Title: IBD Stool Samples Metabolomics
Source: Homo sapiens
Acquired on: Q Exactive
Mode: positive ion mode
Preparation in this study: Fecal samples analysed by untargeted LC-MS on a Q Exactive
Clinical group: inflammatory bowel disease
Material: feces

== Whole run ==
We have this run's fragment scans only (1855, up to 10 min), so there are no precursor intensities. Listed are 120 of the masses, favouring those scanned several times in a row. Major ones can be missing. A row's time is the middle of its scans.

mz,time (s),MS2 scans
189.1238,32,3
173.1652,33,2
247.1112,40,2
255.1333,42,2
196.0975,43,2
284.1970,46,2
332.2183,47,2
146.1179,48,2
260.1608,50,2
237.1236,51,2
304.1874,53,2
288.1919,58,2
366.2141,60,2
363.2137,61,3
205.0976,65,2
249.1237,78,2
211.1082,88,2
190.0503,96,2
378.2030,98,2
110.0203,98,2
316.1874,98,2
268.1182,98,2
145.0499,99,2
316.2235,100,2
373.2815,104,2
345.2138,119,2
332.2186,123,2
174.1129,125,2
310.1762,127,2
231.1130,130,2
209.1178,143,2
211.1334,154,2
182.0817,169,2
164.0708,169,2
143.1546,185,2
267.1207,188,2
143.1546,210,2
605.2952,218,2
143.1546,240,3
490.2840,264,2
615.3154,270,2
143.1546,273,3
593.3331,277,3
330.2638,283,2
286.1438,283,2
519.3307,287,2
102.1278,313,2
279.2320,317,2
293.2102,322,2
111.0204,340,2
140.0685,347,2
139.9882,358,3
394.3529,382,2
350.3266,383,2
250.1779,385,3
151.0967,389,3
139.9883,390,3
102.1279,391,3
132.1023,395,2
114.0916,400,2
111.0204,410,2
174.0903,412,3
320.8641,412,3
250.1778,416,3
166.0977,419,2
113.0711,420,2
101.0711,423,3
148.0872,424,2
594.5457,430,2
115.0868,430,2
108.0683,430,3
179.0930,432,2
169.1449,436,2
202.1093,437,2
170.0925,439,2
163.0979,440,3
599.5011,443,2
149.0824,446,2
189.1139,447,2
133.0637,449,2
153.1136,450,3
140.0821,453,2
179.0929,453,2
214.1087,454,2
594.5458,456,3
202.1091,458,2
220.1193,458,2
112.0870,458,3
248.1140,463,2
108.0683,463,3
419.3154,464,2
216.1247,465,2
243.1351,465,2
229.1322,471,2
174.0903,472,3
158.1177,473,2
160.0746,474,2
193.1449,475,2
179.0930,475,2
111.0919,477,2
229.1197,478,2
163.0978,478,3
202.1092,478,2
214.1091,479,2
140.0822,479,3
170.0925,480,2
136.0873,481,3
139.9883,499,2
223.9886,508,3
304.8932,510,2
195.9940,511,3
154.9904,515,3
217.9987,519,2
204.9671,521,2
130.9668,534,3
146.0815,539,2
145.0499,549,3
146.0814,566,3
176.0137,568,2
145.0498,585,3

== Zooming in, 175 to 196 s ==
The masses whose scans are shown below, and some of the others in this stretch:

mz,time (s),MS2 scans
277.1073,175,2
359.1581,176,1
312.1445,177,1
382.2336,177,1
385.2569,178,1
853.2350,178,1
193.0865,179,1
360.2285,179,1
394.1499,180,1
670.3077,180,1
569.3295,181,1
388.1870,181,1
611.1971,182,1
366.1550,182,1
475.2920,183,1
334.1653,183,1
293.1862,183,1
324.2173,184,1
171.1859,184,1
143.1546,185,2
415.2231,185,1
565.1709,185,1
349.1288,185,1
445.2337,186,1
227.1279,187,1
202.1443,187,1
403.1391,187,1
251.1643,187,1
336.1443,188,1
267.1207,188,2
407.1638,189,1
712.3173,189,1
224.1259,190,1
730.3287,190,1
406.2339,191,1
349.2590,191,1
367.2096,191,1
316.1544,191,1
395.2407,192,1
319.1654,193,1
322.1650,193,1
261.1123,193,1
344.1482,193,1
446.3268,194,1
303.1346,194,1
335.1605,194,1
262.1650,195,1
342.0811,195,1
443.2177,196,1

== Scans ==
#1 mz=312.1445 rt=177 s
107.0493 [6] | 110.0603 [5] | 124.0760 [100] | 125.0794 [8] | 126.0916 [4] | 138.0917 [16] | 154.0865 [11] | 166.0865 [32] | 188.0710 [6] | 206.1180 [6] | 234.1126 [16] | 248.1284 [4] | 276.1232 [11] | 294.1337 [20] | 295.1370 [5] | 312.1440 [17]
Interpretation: Ion formula C15H22NO6+; adduct and structure open.
Peak assignments: 107.0493 C7H7O+; 110.0603 C6H8NO+; 124.0760 C7H10NO+; 138.0917 C8H12NO+; 154.0865 C8H12NO2+; 166.0865 C9H12NO2+; 206.1180 C12H16NO2+; 234.1126 C13H16NO3+; 248.1284 C14H18NO3+; 276.1232 C15H18NO4+; 294.1337 C15H20NO5+; 312.1440 precursor

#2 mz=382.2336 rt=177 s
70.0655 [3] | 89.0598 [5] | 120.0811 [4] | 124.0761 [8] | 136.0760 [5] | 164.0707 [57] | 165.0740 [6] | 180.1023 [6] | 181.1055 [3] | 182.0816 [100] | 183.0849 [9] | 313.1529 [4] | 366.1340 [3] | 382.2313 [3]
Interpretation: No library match. Tentative formulas, best first: C19H32N3O5+, score 0.62. The first would be C19H31N3O5 as [M+H]+. Under C19H32N3O5+: assigned ions: 182.0816 C9H12NO3+, 180.1023 C10H14NO2+, 164.0707 C9H10NO2+, 136.0760 C8H10NO+, 124.0761 C7H10NO+.

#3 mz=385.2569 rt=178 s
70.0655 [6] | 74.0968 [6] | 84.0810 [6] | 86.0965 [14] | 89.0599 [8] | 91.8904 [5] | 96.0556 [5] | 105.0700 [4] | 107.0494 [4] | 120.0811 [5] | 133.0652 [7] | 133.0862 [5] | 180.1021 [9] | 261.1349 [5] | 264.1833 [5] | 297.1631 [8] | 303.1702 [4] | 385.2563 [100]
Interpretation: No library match. No formula scored well. By mass alone: 133.0862 C6H13O3+, 120.0811 C8H10N+, 107.0494 C7H7O+, 105.0700 C8H9+, 96.0556 C4H6N3+, 89.0599 C4H9O2+, 86.0965 C5H12N+, 84.0810 C5H10N+, 74.0968 C4H12N+, 70.0655 C4H8N+. Possible markers: 133.0862 (polyethylene glycol unit), 120.0811 (phenylalanine immonium), 89.0599 (polyethylene glycol unit).

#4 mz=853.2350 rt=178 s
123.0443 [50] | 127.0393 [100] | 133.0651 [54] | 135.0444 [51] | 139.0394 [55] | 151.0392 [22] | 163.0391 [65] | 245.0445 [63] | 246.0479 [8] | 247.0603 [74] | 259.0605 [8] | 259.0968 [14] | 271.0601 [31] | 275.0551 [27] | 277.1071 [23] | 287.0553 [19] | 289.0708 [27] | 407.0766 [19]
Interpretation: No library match. No formula scored well. By mass alone: 139.0394 C7H7O3+, 127.0393 C6H7O3+, 123.0443 C7H7O2+.

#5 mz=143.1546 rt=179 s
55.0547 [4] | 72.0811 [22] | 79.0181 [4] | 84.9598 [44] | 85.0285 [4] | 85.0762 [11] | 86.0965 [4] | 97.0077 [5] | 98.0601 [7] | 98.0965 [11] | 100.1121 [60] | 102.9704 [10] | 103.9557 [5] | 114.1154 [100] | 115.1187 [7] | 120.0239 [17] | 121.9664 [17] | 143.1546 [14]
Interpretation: Ion C8H19N2+, likely [M+H]+ of C8H18N2; structure open.
Peak assignments: 72.0811 C4H10N+; 85.0762 C4H9N2+; 98.0965 C6H12N+; 100.1121 C6H14N+; 143.1546 precursor

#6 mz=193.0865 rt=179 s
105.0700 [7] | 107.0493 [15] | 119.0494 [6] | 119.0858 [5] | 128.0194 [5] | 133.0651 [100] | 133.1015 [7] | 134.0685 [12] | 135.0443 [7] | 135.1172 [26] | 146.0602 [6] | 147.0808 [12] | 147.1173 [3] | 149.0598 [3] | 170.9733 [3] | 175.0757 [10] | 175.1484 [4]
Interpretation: Ion formula C11H13O3+; adduct and structure open.
Peak assignments: 105.0700 C8H9+; 107.0493 C7H7O+; 119.0494 C8H7O+; 119.0858 C9H11+; 133.0651 C9H9O+; 135.0443 C8H7O2+; 147.0808 C10H11O+; 175.0757 C11H11O2+

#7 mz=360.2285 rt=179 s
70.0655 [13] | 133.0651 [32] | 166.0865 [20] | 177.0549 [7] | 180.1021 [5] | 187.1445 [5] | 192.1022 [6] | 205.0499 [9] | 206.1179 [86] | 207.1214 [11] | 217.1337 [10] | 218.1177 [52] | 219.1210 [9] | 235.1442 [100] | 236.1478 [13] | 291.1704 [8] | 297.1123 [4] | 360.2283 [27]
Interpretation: Tentative composition C20H30N3O3+.
Peak assignments: 70.0655 C4H8N+; 133.0651 C9H9O+; 166.0865 C9H12NO2+; 177.0549 C10H9O3+; 180.1021 C10H14NO2+; 187.1445 C9H19N2O2+; 192.1022 C11H14NO2+; 206.1179 C12H16NO2+; 217.1337 C13H17N2O+; 218.1177 C13H16NO2+; 235.1442 C13H19N2O2+; 291.1704 C16H23N2O3+; 360.2283 precursor

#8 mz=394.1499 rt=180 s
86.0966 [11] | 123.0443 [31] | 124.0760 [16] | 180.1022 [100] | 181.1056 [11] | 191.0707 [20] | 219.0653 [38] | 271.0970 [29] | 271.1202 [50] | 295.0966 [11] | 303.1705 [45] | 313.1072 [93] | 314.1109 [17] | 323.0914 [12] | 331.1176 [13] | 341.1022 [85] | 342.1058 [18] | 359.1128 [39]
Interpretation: Ion formula C19H24NO8+; adduct and structure open.
Peak assignments: 123.0443 C7H7O2+; 180.1022 C10H14NO2+; 191.0707 C11H11O3+; 219.0653 C12H11O4+; 271.0970 C16H15O4+; 271.1202 C16H17NO3+•; 295.0966 C18H15O4+; 313.1072 C18H17O5+; 323.0914 C19H15O5+; 331.1176 C18H19O6+; 341.1022 C19H17O6+; 359.1128 C19H19O7+

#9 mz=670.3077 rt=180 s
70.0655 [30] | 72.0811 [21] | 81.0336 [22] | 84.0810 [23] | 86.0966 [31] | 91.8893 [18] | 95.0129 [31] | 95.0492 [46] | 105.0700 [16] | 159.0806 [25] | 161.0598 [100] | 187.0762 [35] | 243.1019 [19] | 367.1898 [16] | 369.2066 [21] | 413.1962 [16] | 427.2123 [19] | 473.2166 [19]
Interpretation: Ion formula C32H48NO14+; adduct and structure open.
Peak assignments: 81.0336 C5H5O+; 95.0129 C5H3O2+; 95.0492 C6H7O+; 105.0700 C8H9+; 159.0806 C11H11O+; 161.0598 C10H9O2+; 187.0762 C12H11O2+; 243.1019 C15H15O3+; 367.1898 C23H27O4+; 369.2066 C23H29O4+; 413.1962 C24H29O6+; 427.2123 C25H31O6+; 473.2166 C26H33O8+

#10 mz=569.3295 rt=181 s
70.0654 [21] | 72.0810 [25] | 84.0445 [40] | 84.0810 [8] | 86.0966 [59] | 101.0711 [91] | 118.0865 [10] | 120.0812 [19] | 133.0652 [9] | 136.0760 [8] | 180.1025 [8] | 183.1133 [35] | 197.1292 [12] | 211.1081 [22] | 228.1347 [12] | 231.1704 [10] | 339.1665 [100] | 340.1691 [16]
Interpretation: Ion C26H45N6O8+, likely [M+H]+ of C26H44N6O8; structure open. Class: Polypeptides.
Structure candidates for C26H44N6O8 [M+H]+, most likely first: CCC(C)C(NC(=O)C(CCC(N)=O)NC(=O)C(NC(=O)C1CCC(=O)N1)C(C)C)C(=O)NC(C(=O)O)C(C)C (in silico): 0.06; CC(C)CC(NC(=O)C(CCC(N)=O)NC(=O)C(NC(=O)C1CCC(=O)N1)C(C)C)C(=O)NC(C(=O)O)C(C)C (in silico): 0.05; something else: 0.89
Peak assignments: 70.0654 C4H8N+; 72.0810 C4H10N+; 84.0445 C4H6NO+; 84.0810 C5H10N+; 86.0966 C5H12N+; 101.0711 C4H9N2O+; 118.0865 C5H12NO2+; 120.0812 C8H10N+; 133.0652 C9H9O+; 136.0760 C8H10NO+; 180.1025 C10H14NO2+; 183.1133 C9H15N2O2+; 197.1292 C10H17N2O2+; 211.1081 C10H15N2O3+; 228.1347 C10H18N3O3+; 231.1704 C11H23N2O3+; 339.1665 C15H23N4O5+

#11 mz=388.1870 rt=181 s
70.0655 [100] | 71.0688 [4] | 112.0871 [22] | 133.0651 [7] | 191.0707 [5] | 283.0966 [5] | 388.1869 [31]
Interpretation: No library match. Tentative formulas, best first: C20H26N3O5+, score 0.88. The first would be C20H25N3O5 as [M+H]+. Under C20H26N3O5+: assigned product ions: 283.0966 C17H15O4+, 191.0707 C11H11O3+, 133.0651 C9H9O+, 112.0871 C5H10N3+, 70.0655 C4H8N+.

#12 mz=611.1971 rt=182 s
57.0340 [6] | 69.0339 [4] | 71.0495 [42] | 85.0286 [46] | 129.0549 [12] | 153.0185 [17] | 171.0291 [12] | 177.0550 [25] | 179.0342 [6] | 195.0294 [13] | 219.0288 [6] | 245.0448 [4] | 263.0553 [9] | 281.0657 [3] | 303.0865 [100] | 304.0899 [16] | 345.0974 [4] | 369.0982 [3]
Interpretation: Neutral formula C28H34O15 ([M+H]+); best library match Hesperidin, SMILES COc1ccc(C2CC(=O)c3c(O)cc(OC4OC(COC5OC(C)C(O)C(O)C5O)C(O)C(O)C4O)cc3O2)cc1O. The isomer Neohesperidin (COc1ccc(C2CC(=O)c3c(O)cc(OC4OC(CO)C(O)C(O)C4OC4OC(C)C(O)C(O)C4O)cc3O2)cc1O) fits about as well. Class: Phenylpropanoids and polyketides > Flavonoids.
Peak assignments: 57.0340 C3H5O+; 69.0339 C4H5O+; 71.0495 C4H7O+; 85.0286 C4H5O2+; 129.0549 C6H9O3+; 153.0185 C7H5O4+; 171.0291 C7H7O5+; 177.0550 C10H9O3+; 179.0342 C9H7O4+; 195.0294 C9H7O5+; 219.0288 C11H7O5+; 245.0448 C13H9O5+; 263.0553 C13H11O6+; 281.0657 C13H13O7+; 303.0865 C16H15O6+; 345.0974 C18H17O7+; 369.0982 C20H17O7+

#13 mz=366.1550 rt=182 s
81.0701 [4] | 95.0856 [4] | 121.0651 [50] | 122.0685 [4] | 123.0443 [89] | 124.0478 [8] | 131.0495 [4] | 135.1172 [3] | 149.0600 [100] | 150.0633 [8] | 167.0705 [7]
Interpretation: Ion C18H24NO7+, likely [M+NH4]+ of C18H20O7; structure open.
Peak assignments: 121.0651 C8H9O+; 123.0443 C7H7O2+; 131.0495 C9H7O+; 149.0600 C9H9O2+; 167.0705 C9H11O3+

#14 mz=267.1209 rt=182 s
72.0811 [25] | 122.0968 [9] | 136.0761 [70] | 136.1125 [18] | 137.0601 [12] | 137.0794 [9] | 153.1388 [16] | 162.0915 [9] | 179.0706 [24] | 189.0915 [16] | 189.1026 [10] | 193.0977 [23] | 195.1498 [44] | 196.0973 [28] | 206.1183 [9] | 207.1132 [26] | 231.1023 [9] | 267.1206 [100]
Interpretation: Tentative composition C12H20NaO5+. This ion alone may not settle the call. Much of the strong signal is not assigned to this ion.

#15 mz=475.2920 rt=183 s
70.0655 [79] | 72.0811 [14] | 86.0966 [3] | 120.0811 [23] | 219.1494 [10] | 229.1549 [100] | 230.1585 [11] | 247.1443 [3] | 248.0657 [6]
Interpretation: Ion formula C25H39N4O5+; adduct and structure open. Class: Polypeptides.
Peak assignments: 70.0655 C4H8N+; 72.0811 C4H10N+; 120.0811 C8H10N+; 219.1494 C13H19N2O+; 229.1549 C11H21N2O3+

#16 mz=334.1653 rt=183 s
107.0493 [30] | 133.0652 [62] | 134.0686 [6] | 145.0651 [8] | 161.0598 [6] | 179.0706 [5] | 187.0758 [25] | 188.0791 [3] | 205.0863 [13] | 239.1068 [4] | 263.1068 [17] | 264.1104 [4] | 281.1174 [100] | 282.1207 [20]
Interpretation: Ion C18H24NO5+, likely [M+NH4]+ of C18H20O5; structure open.
Peak assignments: 107.0493 C7H7O+; 133.0652 C9H9O+; 145.0651 C10H9O+; 161.0598 C10H9O2+; 179.0706 C10H11O3+; 187.0758 C12H11O2+; 205.0863 C12H13O3+; 239.1068 C16H15O2+; 263.1068 C18H15O2+; 281.1174 C18H17O3+

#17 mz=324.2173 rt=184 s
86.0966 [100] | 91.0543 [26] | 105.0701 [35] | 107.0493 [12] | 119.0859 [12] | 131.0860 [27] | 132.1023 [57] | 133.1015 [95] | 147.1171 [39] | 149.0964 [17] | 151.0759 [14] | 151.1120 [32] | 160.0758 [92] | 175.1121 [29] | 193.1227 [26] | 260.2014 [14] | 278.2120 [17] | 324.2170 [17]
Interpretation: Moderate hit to JA-L-Ile, CCC=CCC1C(=O)CCC1CC(=O)NC(C(=O)O)C(C)CC; C18H29NO4 as [M+H]+. The formula is firmer than the structure. Compound class: Carboxylic acids and derivatives.
Peak assignments: 86.0966 C5H12N+; 91.0543 C7H7+; 105.0701 C8H9+; 119.0859 C9H11+; 131.0860 C10H11+; 132.1023 C6H14NO2+; 133.1015 C10H13+; 147.1171 C11H15+; 149.0964 C10H13O+; 151.1120 C10H15O+; 175.1121 C12H15O+; 193.1227 C12H17O2+; 260.2014 C17H26NO+; 278.2120 C17H28NO2+; 324.2170 precursor

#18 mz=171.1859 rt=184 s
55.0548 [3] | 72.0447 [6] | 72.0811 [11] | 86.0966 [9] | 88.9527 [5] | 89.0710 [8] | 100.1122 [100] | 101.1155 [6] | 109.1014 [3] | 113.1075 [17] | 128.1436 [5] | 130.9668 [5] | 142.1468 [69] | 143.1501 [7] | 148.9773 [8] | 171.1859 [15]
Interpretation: Ion C10H23N2+, likely [M+H]+ of C10H22N2; structure open.
Structure candidates for C10H22N2 [M+H]+, most likely first: N,N,N',N'-tetraethylethene-1,2-diamine, CCN(C=CN(CC)CC)CC: 0.17; something else: 0.83
Peak assignments: 72.0811 C4H10N+; 86.0966 C5H12N+; 100.1122 C6H14N+; 113.1075 C6H13N2+; 128.1436 C8H18N+; 171.1859 precursor

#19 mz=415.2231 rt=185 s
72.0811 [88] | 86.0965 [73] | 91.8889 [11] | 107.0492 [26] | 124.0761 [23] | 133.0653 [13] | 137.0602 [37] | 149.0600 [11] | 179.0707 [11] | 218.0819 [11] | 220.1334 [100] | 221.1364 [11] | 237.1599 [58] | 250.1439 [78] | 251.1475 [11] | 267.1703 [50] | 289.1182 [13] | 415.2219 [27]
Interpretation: Ion C23H31N2O5+, likely [M+H]+ of C23H30N2O5; structure open. Class: Phenols.
Structure candidates for C23H30N2O5 [M+H]+, most likely first: COc1cc(CCC(=O)NCCCCNC(=O)CCc2ccc(O)cc2)ccc1O (in silico): 0.21; something else: 0.79
Peak assignments: 72.0811 C4H10N+; 86.0965 C5H12N+; 107.0492 C7H7O+; 124.0761 C7H10NO+; 133.0653 C9H9O+; 137.0602 C8H9O2+; 149.0600 C9H9O2+; 179.0707 C10H11O3+; 218.0819 C12H12NO3+; 220.1334 C13H18NO2+; 237.1599 C13H21N2O2+; 250.1439 C14H20NO3+; 267.1703 C14H23N2O3+; 289.1182 C15H17N2O4+; 415.2219 precursor

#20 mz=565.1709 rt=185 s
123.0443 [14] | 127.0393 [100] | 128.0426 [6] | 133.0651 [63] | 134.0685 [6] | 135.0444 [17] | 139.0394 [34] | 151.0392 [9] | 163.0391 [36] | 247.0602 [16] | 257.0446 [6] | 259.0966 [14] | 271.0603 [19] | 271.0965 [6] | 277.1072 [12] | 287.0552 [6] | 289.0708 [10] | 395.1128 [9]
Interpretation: Ion C30H29O11+, likely [M+H]+ of C30H28O11; structure open.
Peak assignments: 123.0443 C7H7O2+; 127.0393 C6H7O3+; 133.0651 C9H9O+; 135.0444 C8H7O2+; 139.0394 C7H7O3+; 151.0392 C8H7O3+; 163.0391 C9H7O3+; 247.0602 C13H11O5+; 257.0446 C14H9O5+; 259.0966 C15H15O4+; 271.0603 C15H11O5+; 271.0965 C16H15O4+; 277.1072 C15H17O5+; 287.0552 C15H11O6+; 289.0708 C15H13O6+; 395.1128 C22H19O7+

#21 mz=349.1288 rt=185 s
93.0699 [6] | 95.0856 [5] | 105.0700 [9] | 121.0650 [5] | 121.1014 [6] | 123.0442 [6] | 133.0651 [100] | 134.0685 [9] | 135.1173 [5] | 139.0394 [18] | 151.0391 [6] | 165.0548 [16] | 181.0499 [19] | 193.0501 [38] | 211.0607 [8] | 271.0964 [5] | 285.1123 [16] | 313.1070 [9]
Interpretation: Ion formula C18H21O7+; adduct and structure open.
Peak assignments: 93.0699 C7H9+; 95.0856 C7H11+; 105.0700 C8H9+; 121.0650 C8H9O+; 121.1014 C9H13+; 123.0442 C7H7O2+; 133.0651 C9H9O+; 135.1173 C10H15+; 139.0394 C7H7O3+; 151.0391 C8H7O3+; 165.0548 C9H9O3+; 181.0499 C9H9O4+; 193.0501 C10H9O4+; 211.0607 C10H11O5+; 271.0964 C16H15O4+; 285.1123 C17H17O4+; 313.1070 C18H17O5+

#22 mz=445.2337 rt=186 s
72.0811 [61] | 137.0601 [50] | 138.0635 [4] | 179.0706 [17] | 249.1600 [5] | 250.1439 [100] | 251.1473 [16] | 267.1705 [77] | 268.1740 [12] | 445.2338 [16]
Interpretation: Tentatively JBIR-94, COc1cc(CCC(=O)NCCCCNC(=O)CCc2ccc(O)c(OC)c2)ccc1O (C24H32N2O6, [M+H]+). Class: Phenols.
Structure candidates for C24H32N2O6 [M+H]+, most likely first: JBIR-94, COc1cc(CCC(=O)NCCCCNC(=O)CCc2ccc(O)c(OC)c2)ccc1O: 0.70; something else: 0.30
Peak assignments: 72.0811 C4H10N+; 137.0601 C8H9O2+; 179.0706 C10H11O3+; 249.1600 C14H21N2O2+; 250.1439 C14H20NO3+; 267.1705 C14H23N2O3+; 445.2338 precursor

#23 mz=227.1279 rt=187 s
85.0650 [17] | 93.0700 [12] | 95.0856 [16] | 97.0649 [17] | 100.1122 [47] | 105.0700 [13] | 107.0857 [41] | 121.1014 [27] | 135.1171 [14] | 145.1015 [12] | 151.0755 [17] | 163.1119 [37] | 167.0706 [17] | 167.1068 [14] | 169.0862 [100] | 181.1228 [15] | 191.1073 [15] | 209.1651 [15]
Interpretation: Ion C12H19O4+, likely [M+H]+ of C12H18O4; structure open.
Peak assignments: 85.0650 C5H9O+; 93.0700 C7H9+; 95.0856 C7H11+; 97.0649 C6H9O+; 105.0700 C8H9+; 107.0857 C8H11+; 121.1014 C9H13+; 135.1171 C10H15+; 145.1015 C11H13+; 151.0755 C9H11O2+; 163.1119 C11H15O+; 167.0706 C9H11O3+; 167.1068 C10H15O2+; 169.0862 C9H13O3+; 181.1228 C11H17O2+; 191.1073 C12H15O2+

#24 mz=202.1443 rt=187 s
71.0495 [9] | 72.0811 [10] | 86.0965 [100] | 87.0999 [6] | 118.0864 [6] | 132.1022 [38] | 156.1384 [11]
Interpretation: Ion C10H20NO3+, likely [M+H]+ of C10H19NO3; structure open. Class: Carboxylic acids and derivatives.
Peak assignments: 71.0495 C4H7O+; 72.0811 C4H10N+; 86.0965 C5H12N+; 118.0864 C5H12NO2+; 132.1022 C6H14NO2+; 156.1384 C9H18NO+

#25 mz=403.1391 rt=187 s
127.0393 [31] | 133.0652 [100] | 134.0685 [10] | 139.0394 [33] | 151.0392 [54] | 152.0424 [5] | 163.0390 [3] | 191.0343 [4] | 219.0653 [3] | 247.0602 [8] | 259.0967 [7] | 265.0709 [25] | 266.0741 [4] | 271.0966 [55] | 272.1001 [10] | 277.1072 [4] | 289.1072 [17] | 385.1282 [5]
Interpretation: Tentative composition C21H23O8+.
Peak assignments: 127.0393 C6H7O3+; 133.0652 C9H9O+; 139.0394 C7H7O3+; 151.0392 C8H7O3+; 247.0602 C13H11O5+; 259.0967 C15H15O4+; 265.0709 C13H13O6+; 271.0966 C16H15O4+; 289.1072 C16H17O5+; 385.1282 C21H21O7+

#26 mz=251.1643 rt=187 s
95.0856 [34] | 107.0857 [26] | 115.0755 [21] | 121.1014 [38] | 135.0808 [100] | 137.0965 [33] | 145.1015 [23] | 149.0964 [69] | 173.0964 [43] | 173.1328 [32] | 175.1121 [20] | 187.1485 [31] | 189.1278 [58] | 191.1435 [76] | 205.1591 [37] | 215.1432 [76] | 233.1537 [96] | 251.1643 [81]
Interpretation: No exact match. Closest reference: 5-hydroxyculmorin, CC1(C)C(O)CCC2(C)C3C(O)CC2(C)C(O)C31 ([M+H-H2O]+ 237.1849), shifted by +13.9793 (+O -H2). That gives C15H23O3+. Suggests CH2 oxidized to a carbonyl. The link is tentative.
Peak assignments: 95.0856 C7H11+; 107.0857 C8H11+; 121.1014 C9H13+; 135.0808 C9H11O+; 137.0965 C9H13O+; 145.1015 C11H13+; 149.0964 C10H13O+; 173.0964 C12H13O+; 173.1328 C13H17+; 175.1121 C12H15O+; 189.1278 C13H17O+; 191.1435 C13H19O+; 205.1591 C14H21O+; 215.1432 C15H19O+; 233.1537 C15H21O2+; 251.1643 precursor

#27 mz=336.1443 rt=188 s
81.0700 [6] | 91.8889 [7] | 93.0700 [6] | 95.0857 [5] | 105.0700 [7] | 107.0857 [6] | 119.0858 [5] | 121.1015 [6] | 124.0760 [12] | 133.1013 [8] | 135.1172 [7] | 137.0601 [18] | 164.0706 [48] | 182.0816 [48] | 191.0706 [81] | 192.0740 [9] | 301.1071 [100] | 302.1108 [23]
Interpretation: Ion formula C17H22NO6+; adduct and structure open.
Peak assignments: 81.0700 C6H9+; 93.0700 C7H9+; 95.0857 C7H11+; 105.0700 C8H9+; 107.0857 C8H11+; 119.0858 C9H11+; 121.1015 C9H13+; 133.1013 C10H13+; 135.1172 C10H15+; 137.0601 C8H9O2+; 164.0706 C9H10NO2+; 182.0816 C9H12NO3+; 191.0706 C11H11O3+; 301.1071 C17H17O5+

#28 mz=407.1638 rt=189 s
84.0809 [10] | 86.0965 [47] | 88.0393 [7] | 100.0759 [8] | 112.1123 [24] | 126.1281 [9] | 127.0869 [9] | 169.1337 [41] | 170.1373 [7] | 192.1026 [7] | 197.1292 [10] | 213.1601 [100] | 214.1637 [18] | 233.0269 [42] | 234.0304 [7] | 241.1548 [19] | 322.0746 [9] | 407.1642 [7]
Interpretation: Ion C20H27N2O5S+, likely [M+H]+ of C20H26N2O5S; structure open. Class: Carboxylic acids and derivatives. A better scan would help confirm this.
Peak assignments: 84.0809 C5H10N+; 86.0965 C5H12N+; 88.0393 C3H6NO2+; 100.0759 C5H10NO+; 112.1123 C7H14N+; 126.1281 C8H16N+; 127.0869 C6H11N2O+; 169.1337 C9H17N2O+; 192.1026 C11H14NO2+; 197.1292 C10H17N2O2+; 213.1601 C11H21N2O2+; 233.0269 C12H9O3S+; 241.1548 C12H21N2O3+; 322.0746 C15H16NO5S+; 407.1642 precursor

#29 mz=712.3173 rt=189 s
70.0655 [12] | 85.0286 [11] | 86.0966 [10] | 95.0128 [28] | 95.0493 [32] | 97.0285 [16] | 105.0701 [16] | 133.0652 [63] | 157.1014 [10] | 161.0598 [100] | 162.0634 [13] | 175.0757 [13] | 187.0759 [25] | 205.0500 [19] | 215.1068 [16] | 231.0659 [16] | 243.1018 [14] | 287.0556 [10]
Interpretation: Ion C34H50NO15+, likely [M+NH4]+ of C34H46O15; structure open.
Structure candidates for C34H46O15 [M+NH4]+, most likely first: Nomilin glucoside, CC(=O)OC1CC(=O)OC(C)(C)C2CC(=O)C3(C)C(CCC(C)(C(OC4OC(CO)C(O)C(O)C4O)c4ccoc4)C34OC4C(=O)O)C12C: 0.11; something else: 0.89
Peak assignments: 85.0286 C4H5O2+; 95.0128 C5H3O2+; 95.0493 C6H7O+; 97.0285 C5H5O2+; 105.0701 C8H9+; 133.0652 C9H9O+; 157.1014 C12H13+; 161.0598 C10H9O2+; 175.0757 C11H11O2+; 187.0759 C12H11O2+; 205.0500 C11H9O4+; 215.1068 C14H15O2+; 231.0659 C13H11O4+; 243.1018 C15H15O3+; 287.0556 C15H11O6+

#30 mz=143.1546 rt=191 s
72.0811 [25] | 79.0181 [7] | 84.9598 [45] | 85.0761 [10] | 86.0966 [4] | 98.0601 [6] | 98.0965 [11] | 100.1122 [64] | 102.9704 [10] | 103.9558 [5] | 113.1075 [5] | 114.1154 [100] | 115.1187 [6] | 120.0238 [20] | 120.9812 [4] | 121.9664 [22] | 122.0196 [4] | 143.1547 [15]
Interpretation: Ion C8H19N2+, likely [M+H]+ of C8H18N2; structure open.
Peak assignments: 72.0811 C4H10N+; 85.0761 C4H9N2+; 86.0966 C5H12N+; 98.0965 C6H12N+; 100.1122 C6H14N+; 113.1075 C6H13N2+; 143.1547 precursor

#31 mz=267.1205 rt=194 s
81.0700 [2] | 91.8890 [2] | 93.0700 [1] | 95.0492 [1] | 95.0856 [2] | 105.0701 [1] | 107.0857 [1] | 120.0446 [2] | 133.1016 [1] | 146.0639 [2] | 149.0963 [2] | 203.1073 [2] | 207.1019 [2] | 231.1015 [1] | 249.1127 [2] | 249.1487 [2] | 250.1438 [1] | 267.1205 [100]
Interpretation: Tentative composition C12H20NaO5+. This ion alone may not settle the call.
Peak assignments: 81.0700 C6H9+; 93.0700 C7H9+; 95.0492 C6H7O+; 95.0856 C7H11+; 105.0701 C8H9+; 107.0857 C8H11+; 133.1016 C10H13+; 149.0963 C10H13O+; 207.1019 C12H15O3+; 267.1205 precursor

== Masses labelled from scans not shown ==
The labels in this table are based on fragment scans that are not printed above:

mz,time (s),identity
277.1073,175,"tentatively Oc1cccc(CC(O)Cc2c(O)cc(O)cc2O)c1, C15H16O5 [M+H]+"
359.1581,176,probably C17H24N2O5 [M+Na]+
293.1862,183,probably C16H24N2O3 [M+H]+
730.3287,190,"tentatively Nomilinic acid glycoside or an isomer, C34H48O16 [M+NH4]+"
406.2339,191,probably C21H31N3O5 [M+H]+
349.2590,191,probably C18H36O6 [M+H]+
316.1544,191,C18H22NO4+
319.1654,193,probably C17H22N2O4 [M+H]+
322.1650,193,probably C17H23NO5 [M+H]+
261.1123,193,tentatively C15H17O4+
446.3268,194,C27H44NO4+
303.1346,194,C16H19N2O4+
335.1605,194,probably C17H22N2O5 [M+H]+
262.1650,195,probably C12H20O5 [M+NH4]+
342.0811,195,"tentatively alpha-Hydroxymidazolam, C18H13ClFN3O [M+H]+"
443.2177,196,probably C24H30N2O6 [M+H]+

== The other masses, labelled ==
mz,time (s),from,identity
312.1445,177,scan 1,C15H22NO6+
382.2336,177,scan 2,not assigned
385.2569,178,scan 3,not assigned
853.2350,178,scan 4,not assigned
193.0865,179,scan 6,C11H13O3+
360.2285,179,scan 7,tentatively C20H30N3O3+
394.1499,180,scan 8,C19H24NO8+
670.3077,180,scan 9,C32H48NO14+
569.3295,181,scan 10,probably C26H44N6O8 [M+H]+
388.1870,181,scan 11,not assigned
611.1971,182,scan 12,"putatively Hesperidin or an isomer, C28H34O15 [M+H]+"
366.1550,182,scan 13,probably C18H20O7 [M+NH4]+
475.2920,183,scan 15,C25H39N4O5+
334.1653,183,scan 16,probably C18H20O5 [M+NH4]+
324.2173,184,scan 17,"tentatively JA-L-Ile or an isomer, C18H29NO4 [M+H]+"
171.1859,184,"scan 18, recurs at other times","probably C10H22N2 [M+H]+ (perhaps background, or a peak's tail)"
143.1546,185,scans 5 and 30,probably C8H18N2 [M+H]+
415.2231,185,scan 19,probably C23H30N2O5 [M+H]+
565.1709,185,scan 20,probably C30H28O11 [M+H]+
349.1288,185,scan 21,C18H21O7+
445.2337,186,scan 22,"tentatively JBIR-94, C24H32N2O6 [M+H]+"
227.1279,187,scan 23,probably C12H18O4 [M+H]+
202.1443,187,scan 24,probably C10H19NO3 [M+H]+
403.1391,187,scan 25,tentatively C21H23O8+
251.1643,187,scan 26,C15H23O3+
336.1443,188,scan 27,C17H22NO6+
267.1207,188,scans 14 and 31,tentatively C12H20NaO5+ (the spectrum may be mixed)
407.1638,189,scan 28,probably C20H26N2O5S [M+H]+
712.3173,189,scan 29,probably C34H46O15 [M+NH4]+
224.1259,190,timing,probably [M+Na]+ of the molecule that gives 202.1443 (C10H19NO3)
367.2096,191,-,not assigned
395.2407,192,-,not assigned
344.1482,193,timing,probably [M+Na]+ of the molecule that gives 322.1650 (C17H23NO5)

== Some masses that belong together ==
- At 187 s, 2 masses probably come from one molecule, C10H19NO3: 202.1443 [M+H]+ and 224.1259 [M+Na]+.
- At 193 s, 2 masses probably come from one molecule, C17H23NO5: 322.1650 [M+H]+ and 344.1482 [M+Na]+.